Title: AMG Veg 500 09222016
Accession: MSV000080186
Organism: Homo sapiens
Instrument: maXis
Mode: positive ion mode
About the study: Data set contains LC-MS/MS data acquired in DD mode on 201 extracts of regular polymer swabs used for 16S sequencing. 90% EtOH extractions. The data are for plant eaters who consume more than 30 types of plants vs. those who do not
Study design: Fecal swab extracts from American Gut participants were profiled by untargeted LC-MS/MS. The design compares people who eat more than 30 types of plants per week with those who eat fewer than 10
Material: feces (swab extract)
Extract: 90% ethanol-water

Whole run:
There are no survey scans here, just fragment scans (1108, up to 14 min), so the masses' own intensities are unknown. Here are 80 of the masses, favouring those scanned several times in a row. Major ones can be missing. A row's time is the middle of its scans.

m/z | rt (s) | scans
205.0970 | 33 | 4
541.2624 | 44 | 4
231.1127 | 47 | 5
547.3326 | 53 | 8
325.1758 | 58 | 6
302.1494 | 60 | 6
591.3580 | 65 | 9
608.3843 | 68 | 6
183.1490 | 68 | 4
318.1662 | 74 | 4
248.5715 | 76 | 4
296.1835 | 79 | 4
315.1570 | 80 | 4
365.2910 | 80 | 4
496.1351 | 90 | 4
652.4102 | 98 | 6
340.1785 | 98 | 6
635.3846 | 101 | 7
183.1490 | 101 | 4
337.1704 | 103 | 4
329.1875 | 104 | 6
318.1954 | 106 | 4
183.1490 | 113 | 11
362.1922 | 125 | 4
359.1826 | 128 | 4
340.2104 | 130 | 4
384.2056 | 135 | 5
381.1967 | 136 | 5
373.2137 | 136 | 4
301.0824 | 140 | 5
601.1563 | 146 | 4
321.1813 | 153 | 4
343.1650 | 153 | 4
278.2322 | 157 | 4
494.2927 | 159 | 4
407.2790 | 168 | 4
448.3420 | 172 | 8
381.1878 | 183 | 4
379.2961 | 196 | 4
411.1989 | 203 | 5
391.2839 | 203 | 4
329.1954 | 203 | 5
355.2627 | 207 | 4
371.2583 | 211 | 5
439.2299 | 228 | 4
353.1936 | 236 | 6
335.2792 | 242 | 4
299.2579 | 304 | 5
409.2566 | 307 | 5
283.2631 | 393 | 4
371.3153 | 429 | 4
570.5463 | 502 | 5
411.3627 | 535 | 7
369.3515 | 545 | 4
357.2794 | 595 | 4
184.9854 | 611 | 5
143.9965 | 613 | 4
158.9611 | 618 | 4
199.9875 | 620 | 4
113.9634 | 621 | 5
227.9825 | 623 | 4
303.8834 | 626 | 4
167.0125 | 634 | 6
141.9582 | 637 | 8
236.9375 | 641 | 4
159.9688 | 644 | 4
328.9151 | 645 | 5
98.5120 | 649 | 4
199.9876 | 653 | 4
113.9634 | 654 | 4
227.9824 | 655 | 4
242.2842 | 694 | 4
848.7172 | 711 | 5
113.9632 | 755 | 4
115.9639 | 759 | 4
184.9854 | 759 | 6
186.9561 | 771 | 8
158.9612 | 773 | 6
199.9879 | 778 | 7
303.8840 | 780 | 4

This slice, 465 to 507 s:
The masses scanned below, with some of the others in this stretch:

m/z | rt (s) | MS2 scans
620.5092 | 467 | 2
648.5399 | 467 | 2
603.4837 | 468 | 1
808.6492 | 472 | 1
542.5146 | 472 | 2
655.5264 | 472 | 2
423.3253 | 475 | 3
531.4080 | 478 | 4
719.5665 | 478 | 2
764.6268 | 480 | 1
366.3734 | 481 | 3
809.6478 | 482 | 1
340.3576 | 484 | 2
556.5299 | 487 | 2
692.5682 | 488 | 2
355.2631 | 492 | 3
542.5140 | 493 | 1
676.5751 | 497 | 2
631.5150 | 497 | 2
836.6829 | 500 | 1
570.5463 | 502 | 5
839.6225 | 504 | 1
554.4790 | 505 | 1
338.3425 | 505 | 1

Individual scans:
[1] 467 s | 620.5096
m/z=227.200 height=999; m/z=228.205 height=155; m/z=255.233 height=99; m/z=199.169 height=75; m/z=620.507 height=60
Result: [M+NH4]+ of C34H66O8; a weak lead is CCCCCCCCCCCC(=O)OCCOCCOCCOCCOCCOC(=O)CCCCCCCCCCC or something close to it. Likely class: Fatty Acyls.
Peaks:
- m/z 199.169 C12H23O2+
- m/z 227.200 C14H27O2+
- m/z 620.507 C34H70NO8+ precursor

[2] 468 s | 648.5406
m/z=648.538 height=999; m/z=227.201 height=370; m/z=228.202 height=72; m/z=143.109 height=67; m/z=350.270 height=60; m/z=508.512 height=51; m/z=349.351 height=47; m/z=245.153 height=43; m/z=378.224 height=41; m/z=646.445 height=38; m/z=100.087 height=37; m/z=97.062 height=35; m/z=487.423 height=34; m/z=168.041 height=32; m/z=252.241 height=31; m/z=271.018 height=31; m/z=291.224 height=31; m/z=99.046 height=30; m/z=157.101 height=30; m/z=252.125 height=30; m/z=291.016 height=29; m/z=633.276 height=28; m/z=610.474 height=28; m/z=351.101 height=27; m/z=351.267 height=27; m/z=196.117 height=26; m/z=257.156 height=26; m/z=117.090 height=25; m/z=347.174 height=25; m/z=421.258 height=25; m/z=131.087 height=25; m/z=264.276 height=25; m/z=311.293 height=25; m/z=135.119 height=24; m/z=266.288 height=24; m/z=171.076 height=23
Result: Fragments with one fitting formula: 171.076 C7H11N2O3+, 157.101 C12H13+.

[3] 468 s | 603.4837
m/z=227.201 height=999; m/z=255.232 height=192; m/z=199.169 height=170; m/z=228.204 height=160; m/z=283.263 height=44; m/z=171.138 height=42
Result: Appears at about the same time as scan 1, and together they fit one molecule, C34H66O8, as [M+NH4]+ there and [M+H]+ here. That would make the ion C34H67O8+.
Peaks:
- m/z 171.138 C10H19O2+
- m/z 199.169 C12H23O2+
- m/z 227.201 C14H27O2+
- m/z 255.232 C16H31O2+
- m/z 283.263 C18H35O2+

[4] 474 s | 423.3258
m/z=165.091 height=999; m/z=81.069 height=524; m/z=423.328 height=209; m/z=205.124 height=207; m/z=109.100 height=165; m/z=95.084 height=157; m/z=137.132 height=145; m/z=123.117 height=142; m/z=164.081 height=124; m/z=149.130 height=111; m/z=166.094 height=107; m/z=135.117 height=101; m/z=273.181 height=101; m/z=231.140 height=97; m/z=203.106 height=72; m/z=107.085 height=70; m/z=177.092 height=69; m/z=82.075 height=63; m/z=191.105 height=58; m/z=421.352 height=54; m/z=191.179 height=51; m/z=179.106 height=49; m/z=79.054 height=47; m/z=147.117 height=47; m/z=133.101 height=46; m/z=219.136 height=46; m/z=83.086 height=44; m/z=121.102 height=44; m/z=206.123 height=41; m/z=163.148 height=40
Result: The ion is C29H43O2+. A better scan would help confirm this.
Possible structures (probability):
- Vatiquinone, CC(C)=CCCC(C)=CCCC(C)=CCCC(C)(O)CCC1=C(C)C(=O)C(C)=C(C)C1=O as [M+H-H2O]+, p=0.42
- CC(C)=CCCC(C)=CC=CC(C)=CCCC1(C)CCc2c(C)c(O)c(C)c(C)c2O1 as [M+H]+, p=0.12
- none of these, p=0.46
Peaks:
- m/z 79.054 C6H7+
- m/z 81.069 C6H9+
- m/z 83.086 C6H11+
- m/z 95.084 C7H11+
- m/z 107.085 C8H11+
- m/z 123.117 C9H15+
- m/z 133.101 C10H13+
- m/z 135.117 C10H15+
- m/z 137.132 C10H17+
- m/z 147.117 C11H15+
- m/z 163.148 C12H19+
- m/z 165.091 C10H13O2+
- m/z 179.106 C11H15O2+
- m/z 191.179 C14H23+
- m/z 203.106 C13H15O2+
- m/z 423.328 C29H43O2+ precursor

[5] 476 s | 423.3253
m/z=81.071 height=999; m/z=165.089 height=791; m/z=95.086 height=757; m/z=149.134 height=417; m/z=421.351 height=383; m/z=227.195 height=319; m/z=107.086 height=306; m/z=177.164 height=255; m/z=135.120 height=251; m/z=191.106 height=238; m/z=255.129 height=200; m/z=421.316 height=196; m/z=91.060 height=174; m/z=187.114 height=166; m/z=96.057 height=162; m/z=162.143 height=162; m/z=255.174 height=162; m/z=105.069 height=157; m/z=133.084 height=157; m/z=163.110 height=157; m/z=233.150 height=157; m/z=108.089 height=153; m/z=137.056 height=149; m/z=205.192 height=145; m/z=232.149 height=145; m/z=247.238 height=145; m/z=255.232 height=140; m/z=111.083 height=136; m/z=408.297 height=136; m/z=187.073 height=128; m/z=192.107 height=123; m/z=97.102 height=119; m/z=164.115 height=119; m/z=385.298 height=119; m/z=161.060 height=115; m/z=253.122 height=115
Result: Tentative composition C29H43O2+.

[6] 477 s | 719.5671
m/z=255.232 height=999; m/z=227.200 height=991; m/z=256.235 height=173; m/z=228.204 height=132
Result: Candidate ion formulas, none certain: C40H79O10+, score 0.34; C39H80N2O7P+, score 0.09.

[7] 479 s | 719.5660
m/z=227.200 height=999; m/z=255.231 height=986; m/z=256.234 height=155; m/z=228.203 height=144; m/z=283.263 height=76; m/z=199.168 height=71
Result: Tentative composition C40H79O10+. This ion alone may not settle the call.
Peaks:
- m/z 199.168 C12H23O2+
- m/z 227.200 C14H27O2+
- m/z 255.231 C16H31O2+
- m/z 283.263 C18H35O2+

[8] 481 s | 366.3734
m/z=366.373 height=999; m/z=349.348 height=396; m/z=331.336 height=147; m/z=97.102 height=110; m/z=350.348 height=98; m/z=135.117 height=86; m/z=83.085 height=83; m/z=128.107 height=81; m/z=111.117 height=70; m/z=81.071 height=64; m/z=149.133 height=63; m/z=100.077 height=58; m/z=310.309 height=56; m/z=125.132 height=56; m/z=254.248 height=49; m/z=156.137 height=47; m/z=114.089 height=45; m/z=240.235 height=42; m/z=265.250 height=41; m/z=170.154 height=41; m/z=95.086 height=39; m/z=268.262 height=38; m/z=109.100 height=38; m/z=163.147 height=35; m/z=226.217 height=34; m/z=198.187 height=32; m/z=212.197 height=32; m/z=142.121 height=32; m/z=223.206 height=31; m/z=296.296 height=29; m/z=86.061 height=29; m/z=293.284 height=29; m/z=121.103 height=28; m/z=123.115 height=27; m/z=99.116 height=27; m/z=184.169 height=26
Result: The ion is C24H48NO+. A better scan would help confirm this.
Peaks:
- m/z 81.071 C6H9+
- m/z 83.085 C6H11+
- m/z 86.061 C4H8NO+
- m/z 97.102 C7H13+
- m/z 99.116 C7H15+
- m/z 109.100 C8H13+
- m/z 111.117 C8H15+
- m/z 125.132 C9H17+
- m/z 128.107 C7H14NO+
- m/z 135.117 C10H15+
- m/z 149.133 C11H17+
- m/z 156.137 C9H18NO+
- m/z 163.147 C12H19+
- m/z 170.154 C10H20NO+
- m/z 184.169 C11H22NO+
- m/z 223.206 C15H27O+
- m/z 226.217 C14H28NO+
- m/z 254.248 C16H32NO+
- m/z 268.262 C17H34NO+
- m/z 293.284 C20H37O+
- m/z 310.309 C20H40NO+
- m/z 331.336 C24H43+
- m/z 366.373 C24H48NO+ precursor

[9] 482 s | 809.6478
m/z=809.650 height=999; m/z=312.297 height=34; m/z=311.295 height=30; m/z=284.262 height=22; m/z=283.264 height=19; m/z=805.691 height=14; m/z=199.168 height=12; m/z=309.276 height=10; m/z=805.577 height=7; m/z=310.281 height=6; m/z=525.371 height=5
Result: Tentative composition C46H90NaO9+. This ion alone may not settle the call.

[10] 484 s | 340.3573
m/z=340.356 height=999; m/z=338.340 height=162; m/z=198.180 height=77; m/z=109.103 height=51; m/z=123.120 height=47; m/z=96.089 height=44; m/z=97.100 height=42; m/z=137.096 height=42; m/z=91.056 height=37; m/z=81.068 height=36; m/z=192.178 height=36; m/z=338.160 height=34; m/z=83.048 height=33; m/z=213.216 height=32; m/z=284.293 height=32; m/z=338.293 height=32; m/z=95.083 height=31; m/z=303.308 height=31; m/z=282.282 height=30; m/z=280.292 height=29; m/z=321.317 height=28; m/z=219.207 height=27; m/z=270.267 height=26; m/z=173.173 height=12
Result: Tentative composition C22H46NO+.

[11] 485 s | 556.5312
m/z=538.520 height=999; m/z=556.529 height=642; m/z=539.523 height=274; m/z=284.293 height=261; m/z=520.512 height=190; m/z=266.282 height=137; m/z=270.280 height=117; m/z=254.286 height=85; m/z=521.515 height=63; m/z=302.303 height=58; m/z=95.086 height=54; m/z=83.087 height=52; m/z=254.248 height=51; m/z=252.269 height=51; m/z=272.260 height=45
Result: C34H70NO4+; most likely C34H69NO4 as [M+H]+. No structure assigned. Likely class: Sphingolipids. A better scan would help confirm this.
Peaks:
- m/z 95.086 C7H11+
- m/z 252.269 C17H34N+
- m/z 254.248 C16H32NO+
- m/z 284.293 C18H38NO+
- m/z 538.520 C34H68NO3+
- m/z 556.529 C34H70NO4+ precursor

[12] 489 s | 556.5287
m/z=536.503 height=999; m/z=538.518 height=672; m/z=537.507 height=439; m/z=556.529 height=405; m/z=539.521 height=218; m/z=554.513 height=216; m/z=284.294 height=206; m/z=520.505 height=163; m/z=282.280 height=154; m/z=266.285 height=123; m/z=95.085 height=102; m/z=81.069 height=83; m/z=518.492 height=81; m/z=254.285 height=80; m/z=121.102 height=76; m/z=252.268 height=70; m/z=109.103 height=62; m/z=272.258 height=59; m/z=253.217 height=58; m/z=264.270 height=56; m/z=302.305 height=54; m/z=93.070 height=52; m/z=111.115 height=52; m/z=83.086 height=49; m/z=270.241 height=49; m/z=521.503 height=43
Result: The ion is C34H70NO4+.

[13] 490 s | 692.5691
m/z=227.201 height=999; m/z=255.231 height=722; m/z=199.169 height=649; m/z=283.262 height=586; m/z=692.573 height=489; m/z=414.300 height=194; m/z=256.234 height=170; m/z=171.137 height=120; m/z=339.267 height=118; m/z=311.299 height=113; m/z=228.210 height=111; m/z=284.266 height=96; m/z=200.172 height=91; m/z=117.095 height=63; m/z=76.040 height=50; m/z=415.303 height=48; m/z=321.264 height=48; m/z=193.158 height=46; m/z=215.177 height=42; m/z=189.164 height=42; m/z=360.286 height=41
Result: C38H78NO9+; most likely C38H74O9 as [M+NH4]+. No structure assigned.
Possible structures for C38H74O9 [M+NH4]+ (probability):
- CCCCCCCCCCCCCC(=O)OCCOCCOCCOCCOCCOCCOC(=O)CCCCCCCCCCC (in silico), p=0.22
- none of these, p=0.78
Peaks:
- m/z 171.137 C10H19O2+
- m/z 189.164 C14H21+
- m/z 193.158 C13H21O+
- m/z 199.169 C12H23O2+
- m/z 255.231 C16H31O2+
- m/z 283.262 C18H35O2+
- m/z 321.264 C17H37O5+
- m/z 339.267 C24H35O+
- m/z 692.573 C38H78NO9+ precursor

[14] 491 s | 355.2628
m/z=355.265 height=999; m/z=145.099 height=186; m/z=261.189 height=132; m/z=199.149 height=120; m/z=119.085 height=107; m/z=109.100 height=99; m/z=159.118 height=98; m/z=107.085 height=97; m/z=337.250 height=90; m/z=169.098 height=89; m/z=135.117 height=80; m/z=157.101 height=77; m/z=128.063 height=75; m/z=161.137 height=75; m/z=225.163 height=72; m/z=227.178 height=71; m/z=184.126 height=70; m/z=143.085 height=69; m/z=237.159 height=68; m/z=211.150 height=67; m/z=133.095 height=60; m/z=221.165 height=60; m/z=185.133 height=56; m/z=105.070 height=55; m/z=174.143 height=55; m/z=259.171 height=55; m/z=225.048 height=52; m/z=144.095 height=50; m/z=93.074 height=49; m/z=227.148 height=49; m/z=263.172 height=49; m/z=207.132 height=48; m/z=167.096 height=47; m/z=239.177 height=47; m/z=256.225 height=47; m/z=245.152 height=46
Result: Fragments with one fitting formula: 157.101 C12H13+, 143.085 C11H11+, 135.117 C10H15+, 119.085 C9H11+, 109.100 C8H13+, 107.085 C8H11+, 105.070 C8H9+.

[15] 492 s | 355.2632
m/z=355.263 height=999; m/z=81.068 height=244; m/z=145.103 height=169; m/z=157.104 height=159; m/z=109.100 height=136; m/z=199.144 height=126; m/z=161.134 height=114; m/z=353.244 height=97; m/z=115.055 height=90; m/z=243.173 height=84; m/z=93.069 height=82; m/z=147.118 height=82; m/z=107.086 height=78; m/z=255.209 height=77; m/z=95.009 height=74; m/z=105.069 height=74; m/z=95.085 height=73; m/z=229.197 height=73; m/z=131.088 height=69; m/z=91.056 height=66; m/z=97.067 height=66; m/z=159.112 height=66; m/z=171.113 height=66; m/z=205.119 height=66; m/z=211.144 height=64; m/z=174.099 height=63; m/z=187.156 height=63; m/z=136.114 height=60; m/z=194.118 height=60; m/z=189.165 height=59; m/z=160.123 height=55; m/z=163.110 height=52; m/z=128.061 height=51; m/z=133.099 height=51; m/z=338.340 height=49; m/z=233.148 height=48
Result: Tentative composition C24H35O2+.

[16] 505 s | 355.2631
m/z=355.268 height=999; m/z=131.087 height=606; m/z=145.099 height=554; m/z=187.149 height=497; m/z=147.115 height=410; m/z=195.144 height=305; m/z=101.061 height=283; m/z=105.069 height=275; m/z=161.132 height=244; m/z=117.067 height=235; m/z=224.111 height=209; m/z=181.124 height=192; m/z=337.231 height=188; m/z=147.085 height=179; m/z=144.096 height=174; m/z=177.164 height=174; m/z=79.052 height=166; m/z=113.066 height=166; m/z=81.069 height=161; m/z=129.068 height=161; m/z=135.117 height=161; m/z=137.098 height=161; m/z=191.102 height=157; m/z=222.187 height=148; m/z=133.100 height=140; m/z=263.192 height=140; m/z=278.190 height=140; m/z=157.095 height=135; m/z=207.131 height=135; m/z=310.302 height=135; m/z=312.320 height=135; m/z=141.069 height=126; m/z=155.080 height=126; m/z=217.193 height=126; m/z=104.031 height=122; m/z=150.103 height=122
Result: Fragments with one fitting formula: 161.132 C12H17+, 135.117 C10H15+, 81.069 C6H9+.

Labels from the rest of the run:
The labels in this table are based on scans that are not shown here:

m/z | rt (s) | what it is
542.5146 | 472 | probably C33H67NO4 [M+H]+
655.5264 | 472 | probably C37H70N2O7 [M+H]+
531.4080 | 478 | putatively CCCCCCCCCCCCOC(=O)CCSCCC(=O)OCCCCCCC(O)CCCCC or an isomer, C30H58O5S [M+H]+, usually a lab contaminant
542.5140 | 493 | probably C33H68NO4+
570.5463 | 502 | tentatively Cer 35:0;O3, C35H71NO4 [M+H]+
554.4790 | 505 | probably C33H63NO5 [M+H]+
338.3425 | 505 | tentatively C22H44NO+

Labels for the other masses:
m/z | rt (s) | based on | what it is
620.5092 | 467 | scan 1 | tentatively CCCCCCCCCCCC(=O)OCCOCCOCCOCCOCCOC(=O)CCCCCCCCCCC or an isomer, C34H66O8 [M+NH4]+, usually a lab contaminant
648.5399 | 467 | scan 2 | unassigned
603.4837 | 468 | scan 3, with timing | probably [M+H]+ of the molecule that gives 620.5092 (C34H66O8), usually a lab contaminant
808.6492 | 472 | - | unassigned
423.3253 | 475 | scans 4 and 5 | probably C29H43O2+
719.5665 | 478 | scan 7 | tentatively C40H79O10+
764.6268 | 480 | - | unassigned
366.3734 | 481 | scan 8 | probably C24H48NO+
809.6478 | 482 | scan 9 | tentatively C46H90NaO9+
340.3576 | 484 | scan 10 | tentatively C22H46NO+
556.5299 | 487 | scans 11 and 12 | probably C34H69NO4 [M+H]+
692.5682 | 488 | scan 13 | probably C38H74O9 [M+NH4]+
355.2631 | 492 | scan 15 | tentatively C24H35O2+
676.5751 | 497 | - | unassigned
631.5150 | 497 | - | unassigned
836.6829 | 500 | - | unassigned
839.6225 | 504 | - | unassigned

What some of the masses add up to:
- At 467 s, 2 masses probably come from one molecule, tentatively CCCCCCCCCCCC(=O)OCCOCCOCCOCCOCCOC(=O)CCCCCCCCCCC or an isomer (C34H66O8), usually a lab contaminant: 620.5092 [M+NH4]+ and 603.4837 [M+H]+.